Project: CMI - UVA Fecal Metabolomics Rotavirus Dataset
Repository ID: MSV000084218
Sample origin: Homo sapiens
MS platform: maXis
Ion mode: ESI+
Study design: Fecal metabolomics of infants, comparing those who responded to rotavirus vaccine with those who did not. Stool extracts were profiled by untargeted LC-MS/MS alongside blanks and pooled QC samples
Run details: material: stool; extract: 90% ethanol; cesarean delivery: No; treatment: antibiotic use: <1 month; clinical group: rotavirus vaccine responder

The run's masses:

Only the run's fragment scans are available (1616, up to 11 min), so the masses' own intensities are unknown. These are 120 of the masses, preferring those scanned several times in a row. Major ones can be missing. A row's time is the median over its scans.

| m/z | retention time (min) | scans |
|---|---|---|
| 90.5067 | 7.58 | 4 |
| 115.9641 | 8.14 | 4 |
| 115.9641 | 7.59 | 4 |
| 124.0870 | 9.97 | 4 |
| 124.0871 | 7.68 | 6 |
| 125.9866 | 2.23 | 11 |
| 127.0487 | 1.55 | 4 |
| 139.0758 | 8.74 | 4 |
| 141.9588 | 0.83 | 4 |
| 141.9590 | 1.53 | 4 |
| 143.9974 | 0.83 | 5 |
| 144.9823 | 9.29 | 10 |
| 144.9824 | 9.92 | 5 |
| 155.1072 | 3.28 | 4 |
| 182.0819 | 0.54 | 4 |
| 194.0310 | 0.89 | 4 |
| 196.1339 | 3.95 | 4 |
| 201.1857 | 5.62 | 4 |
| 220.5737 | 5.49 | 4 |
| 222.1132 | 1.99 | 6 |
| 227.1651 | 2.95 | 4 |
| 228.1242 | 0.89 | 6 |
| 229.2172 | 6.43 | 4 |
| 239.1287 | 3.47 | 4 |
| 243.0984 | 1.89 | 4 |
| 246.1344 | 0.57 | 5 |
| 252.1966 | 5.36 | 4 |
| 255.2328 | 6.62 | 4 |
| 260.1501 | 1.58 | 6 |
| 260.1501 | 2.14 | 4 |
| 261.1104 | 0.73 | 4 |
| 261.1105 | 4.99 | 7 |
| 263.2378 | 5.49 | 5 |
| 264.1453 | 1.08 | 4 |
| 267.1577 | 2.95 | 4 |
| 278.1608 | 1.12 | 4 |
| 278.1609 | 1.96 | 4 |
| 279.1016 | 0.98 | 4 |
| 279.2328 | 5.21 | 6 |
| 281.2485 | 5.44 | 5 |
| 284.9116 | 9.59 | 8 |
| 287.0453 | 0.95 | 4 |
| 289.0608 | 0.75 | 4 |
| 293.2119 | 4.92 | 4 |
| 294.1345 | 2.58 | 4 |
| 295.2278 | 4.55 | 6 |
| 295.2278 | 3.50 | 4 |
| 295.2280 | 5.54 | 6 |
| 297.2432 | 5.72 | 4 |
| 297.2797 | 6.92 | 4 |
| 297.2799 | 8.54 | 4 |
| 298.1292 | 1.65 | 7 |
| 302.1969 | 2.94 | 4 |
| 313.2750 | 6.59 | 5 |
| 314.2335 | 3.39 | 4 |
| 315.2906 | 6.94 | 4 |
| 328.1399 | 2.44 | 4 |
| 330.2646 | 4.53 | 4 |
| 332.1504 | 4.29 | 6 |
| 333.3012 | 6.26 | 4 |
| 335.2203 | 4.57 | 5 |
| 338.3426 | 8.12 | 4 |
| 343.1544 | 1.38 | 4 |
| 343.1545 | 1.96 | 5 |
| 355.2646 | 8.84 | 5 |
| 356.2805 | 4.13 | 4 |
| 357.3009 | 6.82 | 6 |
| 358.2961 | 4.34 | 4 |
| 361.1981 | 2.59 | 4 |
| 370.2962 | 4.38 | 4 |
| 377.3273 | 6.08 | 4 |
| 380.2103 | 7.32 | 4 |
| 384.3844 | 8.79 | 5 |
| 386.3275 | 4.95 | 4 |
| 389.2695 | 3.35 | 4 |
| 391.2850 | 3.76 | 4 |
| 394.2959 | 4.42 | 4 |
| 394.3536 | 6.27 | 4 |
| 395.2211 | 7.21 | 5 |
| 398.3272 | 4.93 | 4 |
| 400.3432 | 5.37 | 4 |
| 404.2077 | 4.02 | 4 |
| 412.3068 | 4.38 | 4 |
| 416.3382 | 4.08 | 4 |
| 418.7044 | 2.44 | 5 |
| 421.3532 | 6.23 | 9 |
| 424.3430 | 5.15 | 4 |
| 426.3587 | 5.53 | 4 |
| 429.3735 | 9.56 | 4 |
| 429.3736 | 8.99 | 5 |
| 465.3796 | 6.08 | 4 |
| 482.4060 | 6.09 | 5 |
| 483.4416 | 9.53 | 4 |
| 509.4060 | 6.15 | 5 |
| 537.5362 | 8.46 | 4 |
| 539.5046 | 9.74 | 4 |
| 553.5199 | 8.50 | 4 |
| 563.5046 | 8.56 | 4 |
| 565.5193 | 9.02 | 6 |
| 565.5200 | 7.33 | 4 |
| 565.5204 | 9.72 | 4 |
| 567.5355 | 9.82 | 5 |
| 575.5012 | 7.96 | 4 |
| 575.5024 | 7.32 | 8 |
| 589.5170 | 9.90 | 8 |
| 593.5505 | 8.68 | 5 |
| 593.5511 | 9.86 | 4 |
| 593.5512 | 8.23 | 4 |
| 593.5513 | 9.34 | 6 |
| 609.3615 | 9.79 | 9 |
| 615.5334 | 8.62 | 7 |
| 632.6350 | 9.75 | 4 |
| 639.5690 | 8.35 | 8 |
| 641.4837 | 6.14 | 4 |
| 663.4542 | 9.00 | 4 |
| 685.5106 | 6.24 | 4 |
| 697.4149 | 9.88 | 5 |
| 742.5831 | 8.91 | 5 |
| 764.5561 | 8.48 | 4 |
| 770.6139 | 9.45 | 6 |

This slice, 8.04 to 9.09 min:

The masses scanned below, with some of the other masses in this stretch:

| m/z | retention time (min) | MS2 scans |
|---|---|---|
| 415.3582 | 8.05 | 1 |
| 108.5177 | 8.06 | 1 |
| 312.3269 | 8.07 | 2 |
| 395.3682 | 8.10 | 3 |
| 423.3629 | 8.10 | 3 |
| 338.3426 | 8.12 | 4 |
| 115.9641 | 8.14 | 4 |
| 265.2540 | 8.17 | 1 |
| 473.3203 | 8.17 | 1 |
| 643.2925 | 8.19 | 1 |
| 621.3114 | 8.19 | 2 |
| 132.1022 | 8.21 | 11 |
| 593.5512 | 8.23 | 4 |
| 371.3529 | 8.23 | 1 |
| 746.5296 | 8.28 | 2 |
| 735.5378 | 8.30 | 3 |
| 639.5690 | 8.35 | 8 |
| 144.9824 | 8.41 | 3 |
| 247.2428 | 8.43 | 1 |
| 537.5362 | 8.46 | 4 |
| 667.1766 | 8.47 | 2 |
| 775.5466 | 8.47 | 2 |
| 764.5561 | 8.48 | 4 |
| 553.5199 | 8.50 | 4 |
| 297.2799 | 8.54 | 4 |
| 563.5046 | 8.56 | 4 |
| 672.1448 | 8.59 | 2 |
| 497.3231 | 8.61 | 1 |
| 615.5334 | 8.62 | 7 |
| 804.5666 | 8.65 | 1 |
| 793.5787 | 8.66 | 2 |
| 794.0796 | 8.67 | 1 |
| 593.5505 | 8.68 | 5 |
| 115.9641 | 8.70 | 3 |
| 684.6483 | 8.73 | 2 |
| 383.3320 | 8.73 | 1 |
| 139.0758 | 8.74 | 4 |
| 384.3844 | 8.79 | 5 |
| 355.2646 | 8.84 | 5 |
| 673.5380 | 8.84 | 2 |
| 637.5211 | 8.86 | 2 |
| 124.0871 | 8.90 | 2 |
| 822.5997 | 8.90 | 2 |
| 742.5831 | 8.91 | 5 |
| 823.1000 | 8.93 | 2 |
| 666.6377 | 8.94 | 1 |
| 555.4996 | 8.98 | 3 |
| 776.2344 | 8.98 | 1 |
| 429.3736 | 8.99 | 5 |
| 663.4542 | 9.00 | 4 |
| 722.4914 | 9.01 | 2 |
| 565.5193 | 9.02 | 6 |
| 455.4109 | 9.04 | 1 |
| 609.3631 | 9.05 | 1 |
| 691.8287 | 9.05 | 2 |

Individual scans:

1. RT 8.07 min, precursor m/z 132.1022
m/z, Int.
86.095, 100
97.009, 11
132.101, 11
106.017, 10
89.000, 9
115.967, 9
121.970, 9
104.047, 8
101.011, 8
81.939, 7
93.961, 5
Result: Composition C6H14NO2+; not identified further. This scan alone may not settle the call.

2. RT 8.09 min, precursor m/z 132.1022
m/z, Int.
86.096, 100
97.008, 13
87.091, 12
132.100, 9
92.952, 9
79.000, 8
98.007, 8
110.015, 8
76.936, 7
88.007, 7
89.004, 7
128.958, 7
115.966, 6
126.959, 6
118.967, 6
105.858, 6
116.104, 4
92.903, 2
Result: Likely formula C6H13NO2 ([M+H]+, ion C6H14NO2+). (p = 0.84).
Candidates for C6H13NO2 [M+H]+, with the chance of each:
  Leucine, CC(C)CC(N)C(=O)O (0.23)
  Isoleucine, CCC(C)C(N)C(=O)O (0.04)
  none of these (0.73)
Annotated peaks:
  86.096: C5H12N+ (loss of CH2O2)

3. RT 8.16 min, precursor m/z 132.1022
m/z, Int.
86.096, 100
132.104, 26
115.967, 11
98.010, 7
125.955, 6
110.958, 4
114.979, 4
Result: Tentatively Leucine, CC(C)CC(N)C(=O)O or a related isomer (C6H13NO2, [M+H]+). (p = 0.52).
Annotated peaks:
  86.096: C5H12N+ (loss of CH2O2)

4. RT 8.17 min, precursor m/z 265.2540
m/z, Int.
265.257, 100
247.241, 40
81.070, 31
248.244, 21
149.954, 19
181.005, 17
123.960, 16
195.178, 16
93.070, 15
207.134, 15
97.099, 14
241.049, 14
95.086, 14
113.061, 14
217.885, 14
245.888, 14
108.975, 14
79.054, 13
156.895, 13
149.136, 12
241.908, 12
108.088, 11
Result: By mass alone: 95.086 C7H11+, 93.070 C7H9+, 81.070 C6H9+.

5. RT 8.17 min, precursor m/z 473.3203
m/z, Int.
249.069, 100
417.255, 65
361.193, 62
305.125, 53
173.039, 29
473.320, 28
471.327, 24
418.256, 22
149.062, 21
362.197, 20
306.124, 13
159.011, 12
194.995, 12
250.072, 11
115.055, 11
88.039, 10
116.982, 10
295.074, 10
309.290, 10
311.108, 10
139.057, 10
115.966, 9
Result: Likely formula C29H45O3P ([M+H]+, ion C29H46O3P+). This scan alone may not settle the call. (p = 0.84).
Candidates for C29H45O3P [M+H]+, with the chance of each:
  CC(C)(C)c1ccc(OP(C)(=O)Oc2ccc(C(C)(C)C)cc2C(C)(C)C)c(C(C)(C)C)c1 (0.20)
  bis(2,4-ditert-butylphenyl) methyl phosphite, COP(Oc1ccc(C(C)(C)C)cc1C(C)(C)C)Oc1ccc(C(C)(C)C)cc1C(C)(C)C (0.11)
  Cc1cc(C(C)(C)C)c(OP(O)Oc2ccc(C(C)(C)C)cc2C(C)(C)C)c(C(C)(C)C)c1 (0.09)
  none of these (0.60)
Annotated peaks:
  115.055: C9H7+
  249.069: C13H14O3P+
  361.193: C21H30O3P+
  417.255: C25H38O3P+ (loss of C4H8)
  473.320: C29H46O3P+ (precursor)

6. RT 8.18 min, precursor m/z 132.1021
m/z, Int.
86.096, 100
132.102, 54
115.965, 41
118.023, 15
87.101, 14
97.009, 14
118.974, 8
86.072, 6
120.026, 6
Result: Tentatively Leucine, CC(C)CC(N)C(=O)O or a related isomer (C6H13NO2, [M+H]+). (p = 0.51).
Annotated peaks:
  86.096: C5H12N+ (loss of CH2O2)
  132.102: C6H14NO2+ (precursor)

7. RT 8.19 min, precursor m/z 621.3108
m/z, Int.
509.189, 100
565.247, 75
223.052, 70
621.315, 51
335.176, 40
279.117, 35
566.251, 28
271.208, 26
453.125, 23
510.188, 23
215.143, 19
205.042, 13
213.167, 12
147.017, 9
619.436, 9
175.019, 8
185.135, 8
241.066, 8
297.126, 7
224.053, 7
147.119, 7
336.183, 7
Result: Likely formula C33H50O7P2 ([M+H]+, ion C33H51O7P2+). This scan alone may not settle the call. (p = 0.89).
Annotated peaks:
  215.143: C15H19O+
  223.052: C11H12O3P+
  279.117: C22H15+
  297.126: C15H22O4P+
  565.247: C29H43O7P2+ (loss of C4H8)
  621.315: C33H51O7P2+ (precursor)

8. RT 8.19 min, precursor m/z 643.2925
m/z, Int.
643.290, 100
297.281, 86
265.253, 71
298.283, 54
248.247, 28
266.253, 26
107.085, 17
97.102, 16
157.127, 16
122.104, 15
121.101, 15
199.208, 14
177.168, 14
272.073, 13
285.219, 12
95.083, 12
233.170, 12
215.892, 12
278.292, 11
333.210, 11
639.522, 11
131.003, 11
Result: Elutes with scan 7, and the two masses fit one molecule, C33H50O7P2, as [M+H]+ there and [M+Na]+ here. So this ion is probably C33H50NaO7P2+.

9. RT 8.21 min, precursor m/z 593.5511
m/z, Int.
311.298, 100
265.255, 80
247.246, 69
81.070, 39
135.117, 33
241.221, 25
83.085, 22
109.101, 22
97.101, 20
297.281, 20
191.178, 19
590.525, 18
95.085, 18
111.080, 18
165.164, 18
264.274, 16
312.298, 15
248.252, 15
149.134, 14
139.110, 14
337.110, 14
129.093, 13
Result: Composition C38H73O4+; not identified further. This scan alone may not settle the call.

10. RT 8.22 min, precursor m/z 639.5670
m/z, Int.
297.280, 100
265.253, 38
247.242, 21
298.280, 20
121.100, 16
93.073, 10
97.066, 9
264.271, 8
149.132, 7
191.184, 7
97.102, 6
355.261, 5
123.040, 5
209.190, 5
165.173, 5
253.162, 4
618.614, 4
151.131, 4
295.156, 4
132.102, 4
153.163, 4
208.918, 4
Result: By mass alone: 149.132 C11H17+. Candidate ion formulas, none certain: C38H75N2O5+, score 0.11.

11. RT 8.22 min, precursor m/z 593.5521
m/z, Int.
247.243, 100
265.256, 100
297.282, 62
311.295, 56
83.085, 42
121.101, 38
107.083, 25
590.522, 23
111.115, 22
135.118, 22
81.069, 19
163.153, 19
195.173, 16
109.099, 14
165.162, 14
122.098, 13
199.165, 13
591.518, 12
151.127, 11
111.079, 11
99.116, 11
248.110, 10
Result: Composition C38H73O4+; not identified further.

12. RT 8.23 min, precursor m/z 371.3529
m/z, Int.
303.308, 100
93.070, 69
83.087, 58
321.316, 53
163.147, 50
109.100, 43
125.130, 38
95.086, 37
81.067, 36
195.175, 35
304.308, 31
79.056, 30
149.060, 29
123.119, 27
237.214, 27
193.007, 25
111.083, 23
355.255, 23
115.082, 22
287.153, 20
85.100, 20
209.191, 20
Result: Composition C23H47O3+; not identified further. This scan alone may not settle the call. Some main peaks are unassigned, so the spectrum may be mixed.

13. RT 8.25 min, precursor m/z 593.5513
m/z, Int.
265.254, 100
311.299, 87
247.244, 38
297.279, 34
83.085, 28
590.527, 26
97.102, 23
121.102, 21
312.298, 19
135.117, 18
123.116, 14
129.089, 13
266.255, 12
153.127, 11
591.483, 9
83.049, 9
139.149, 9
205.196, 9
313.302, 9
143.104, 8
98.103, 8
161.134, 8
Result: Composition C38H73O4+; not identified further. This scan alone may not settle the call.

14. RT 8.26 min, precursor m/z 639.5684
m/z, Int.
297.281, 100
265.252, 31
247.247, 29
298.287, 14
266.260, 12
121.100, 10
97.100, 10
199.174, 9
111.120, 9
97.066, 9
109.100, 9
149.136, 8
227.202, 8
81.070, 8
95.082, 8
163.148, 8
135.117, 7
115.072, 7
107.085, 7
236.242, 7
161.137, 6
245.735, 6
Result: Best ion formula, uncertain: C38H75N2O5+.

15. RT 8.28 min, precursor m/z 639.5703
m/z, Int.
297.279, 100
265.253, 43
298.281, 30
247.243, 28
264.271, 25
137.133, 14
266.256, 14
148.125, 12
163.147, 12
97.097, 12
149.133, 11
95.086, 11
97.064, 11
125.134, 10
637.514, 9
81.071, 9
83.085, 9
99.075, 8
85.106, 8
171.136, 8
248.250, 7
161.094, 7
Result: By mass alone: 149.133 C11H17+, 137.133 C10H17+, 95.086 C7H11+.

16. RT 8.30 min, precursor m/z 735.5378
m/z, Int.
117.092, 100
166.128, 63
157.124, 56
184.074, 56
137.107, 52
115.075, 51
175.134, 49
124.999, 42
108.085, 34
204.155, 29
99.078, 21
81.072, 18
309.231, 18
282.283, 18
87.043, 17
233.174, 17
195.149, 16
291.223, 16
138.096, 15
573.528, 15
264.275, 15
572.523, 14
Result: By mass alone: 137.107 C8H13N2+.

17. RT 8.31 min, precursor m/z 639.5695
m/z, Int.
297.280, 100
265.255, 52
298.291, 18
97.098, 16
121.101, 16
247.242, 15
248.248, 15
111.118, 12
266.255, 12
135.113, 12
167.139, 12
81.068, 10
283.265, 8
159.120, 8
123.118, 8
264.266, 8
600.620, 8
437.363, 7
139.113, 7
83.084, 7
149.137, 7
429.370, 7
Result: By mass alone: 135.113 C5H15N2O2+, 121.101 C9H13+.

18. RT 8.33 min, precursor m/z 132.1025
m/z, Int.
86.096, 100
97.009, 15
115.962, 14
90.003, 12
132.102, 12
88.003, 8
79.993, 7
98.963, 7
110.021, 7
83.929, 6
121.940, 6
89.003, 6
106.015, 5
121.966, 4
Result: Tentatively Leucine, CC(C)CC(N)C(=O)O or a related isomer (C6H13NO2, [M+H]+). (p = 0.51). Class: Carboxylic acids and derivatives.
Annotated peaks:
  86.096: C5H12N+ (loss of CH2O2)
  132.102: C6H14NO2+ (precursor)

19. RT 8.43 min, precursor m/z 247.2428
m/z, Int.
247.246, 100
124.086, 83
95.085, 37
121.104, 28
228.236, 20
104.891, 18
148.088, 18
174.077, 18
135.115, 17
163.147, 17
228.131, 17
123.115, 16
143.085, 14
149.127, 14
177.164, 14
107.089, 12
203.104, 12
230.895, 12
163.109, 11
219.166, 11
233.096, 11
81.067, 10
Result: By mass alone: 95.085 C7H11+.

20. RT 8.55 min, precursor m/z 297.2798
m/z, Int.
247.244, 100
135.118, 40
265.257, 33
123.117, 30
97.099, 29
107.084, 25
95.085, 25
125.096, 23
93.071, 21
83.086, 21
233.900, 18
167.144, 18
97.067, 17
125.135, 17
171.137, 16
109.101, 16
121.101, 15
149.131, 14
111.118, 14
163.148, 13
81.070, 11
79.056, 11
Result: Composition C19H37O2+; not identified further. Possibly formed in the source.

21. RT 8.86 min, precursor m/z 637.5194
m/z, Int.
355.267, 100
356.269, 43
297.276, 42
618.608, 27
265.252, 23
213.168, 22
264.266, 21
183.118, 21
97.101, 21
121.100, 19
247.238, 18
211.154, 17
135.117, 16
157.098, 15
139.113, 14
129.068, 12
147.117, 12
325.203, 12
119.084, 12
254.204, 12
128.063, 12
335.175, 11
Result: Best ion formula, uncertain: C42H69O4+. This scan alone may not settle the call. Some main peaks are unassigned, so the spectrum may be mixed.

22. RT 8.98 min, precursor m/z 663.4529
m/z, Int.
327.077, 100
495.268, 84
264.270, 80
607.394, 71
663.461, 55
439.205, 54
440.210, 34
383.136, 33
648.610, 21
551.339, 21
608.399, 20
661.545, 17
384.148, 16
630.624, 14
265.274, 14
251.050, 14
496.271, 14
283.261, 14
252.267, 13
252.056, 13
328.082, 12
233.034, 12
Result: Unassigned.

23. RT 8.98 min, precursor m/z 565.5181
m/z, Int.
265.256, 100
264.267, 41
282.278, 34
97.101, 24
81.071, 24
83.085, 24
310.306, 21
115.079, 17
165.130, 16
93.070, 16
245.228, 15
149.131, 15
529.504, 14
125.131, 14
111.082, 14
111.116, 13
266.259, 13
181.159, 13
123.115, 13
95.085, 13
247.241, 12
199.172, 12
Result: Composition C36H69O4+; not identified further. This scan alone may not settle the call.

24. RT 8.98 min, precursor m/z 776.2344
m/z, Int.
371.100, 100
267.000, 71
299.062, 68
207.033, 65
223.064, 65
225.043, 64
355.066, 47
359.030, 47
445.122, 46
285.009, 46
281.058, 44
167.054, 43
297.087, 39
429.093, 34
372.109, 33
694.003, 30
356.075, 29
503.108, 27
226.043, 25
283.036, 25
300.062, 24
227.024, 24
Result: Reads as siloxane background ion. This scan alone may not settle the call. (p = 0.93)

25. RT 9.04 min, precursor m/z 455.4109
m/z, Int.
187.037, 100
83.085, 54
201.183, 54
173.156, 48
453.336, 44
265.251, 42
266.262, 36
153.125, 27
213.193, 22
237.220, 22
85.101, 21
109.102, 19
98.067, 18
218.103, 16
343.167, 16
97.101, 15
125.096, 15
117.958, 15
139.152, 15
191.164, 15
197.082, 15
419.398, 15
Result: Best ion formula, uncertain: C28H55O4+. Some main peaks are unassigned, so the spectrum may be mixed.

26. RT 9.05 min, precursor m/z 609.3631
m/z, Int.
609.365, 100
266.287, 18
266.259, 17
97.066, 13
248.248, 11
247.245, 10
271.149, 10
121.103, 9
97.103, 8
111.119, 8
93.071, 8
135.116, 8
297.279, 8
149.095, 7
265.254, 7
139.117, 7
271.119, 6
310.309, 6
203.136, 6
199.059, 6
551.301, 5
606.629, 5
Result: By mass alone: 135.116 C10H15+, 93.071 C7H9+.

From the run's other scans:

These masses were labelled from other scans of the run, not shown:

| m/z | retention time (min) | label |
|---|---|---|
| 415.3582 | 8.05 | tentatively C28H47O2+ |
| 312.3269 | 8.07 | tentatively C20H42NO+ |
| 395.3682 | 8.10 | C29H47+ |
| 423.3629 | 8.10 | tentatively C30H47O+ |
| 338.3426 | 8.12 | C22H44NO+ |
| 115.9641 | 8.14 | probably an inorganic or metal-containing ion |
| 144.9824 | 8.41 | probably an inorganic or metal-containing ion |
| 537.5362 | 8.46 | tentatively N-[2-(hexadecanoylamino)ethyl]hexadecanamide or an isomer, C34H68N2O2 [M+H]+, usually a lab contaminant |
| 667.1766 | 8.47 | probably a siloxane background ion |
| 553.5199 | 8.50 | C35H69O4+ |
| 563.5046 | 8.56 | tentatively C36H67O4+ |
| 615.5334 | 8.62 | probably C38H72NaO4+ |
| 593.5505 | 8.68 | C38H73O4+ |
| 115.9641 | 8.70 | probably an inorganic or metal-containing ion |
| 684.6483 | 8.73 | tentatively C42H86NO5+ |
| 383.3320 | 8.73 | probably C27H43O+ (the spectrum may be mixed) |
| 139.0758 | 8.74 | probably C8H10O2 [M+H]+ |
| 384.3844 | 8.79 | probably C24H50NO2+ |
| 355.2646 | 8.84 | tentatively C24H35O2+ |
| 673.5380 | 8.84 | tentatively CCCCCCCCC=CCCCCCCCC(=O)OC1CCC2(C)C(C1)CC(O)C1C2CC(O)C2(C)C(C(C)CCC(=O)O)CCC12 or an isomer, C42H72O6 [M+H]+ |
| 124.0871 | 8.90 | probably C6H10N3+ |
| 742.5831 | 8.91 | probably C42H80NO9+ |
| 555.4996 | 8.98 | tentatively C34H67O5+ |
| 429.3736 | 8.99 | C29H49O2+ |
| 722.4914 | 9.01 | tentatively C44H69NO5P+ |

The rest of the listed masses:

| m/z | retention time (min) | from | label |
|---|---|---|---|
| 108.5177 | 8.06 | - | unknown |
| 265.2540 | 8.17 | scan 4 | unknown |
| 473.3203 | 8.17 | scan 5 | probably C29H45O3P [M+H]+ |
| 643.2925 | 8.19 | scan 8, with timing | probably [M+Na]+ of the molecule that gives 621.3114 (C33H50O7P2) |
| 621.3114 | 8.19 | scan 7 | probably C33H50O7P2 [M+H]+ |
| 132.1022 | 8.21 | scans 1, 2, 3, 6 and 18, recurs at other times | tentatively Leucine or an isomer, C6H13NO2 [M+H]+ (perhaps background, or a peak's tail) |
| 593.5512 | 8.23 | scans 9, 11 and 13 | probably C38H73O4+ |
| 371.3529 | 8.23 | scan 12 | probably C23H47O3+ (the spectrum may be mixed) |
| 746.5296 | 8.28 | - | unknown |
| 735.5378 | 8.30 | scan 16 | unknown |
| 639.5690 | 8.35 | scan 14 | tentatively C38H75N2O5+ |
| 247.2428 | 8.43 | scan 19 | unknown |
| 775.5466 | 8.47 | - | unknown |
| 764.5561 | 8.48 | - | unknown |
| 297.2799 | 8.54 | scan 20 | probably C19H37O2+ |
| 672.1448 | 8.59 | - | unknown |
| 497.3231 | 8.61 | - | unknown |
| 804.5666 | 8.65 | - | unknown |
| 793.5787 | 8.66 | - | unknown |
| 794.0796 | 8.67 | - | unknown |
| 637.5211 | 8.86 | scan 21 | tentatively C42H69O4+ (the spectrum may be mixed) |
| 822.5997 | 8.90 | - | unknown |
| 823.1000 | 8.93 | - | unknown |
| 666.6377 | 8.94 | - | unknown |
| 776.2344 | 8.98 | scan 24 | probably a siloxane background ion |
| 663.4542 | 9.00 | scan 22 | unknown |
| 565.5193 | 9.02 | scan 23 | probably C36H69O4+ |
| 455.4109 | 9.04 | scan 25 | tentatively C28H55O4+ (the spectrum may be mixed) |
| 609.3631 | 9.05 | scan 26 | unknown |
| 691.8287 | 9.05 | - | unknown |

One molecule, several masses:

- At 8.19 min, 2 masses probably come from one molecule, C33H50O7P2: 621.3114 [M+H]+ and 643.2925 [M+Na]+.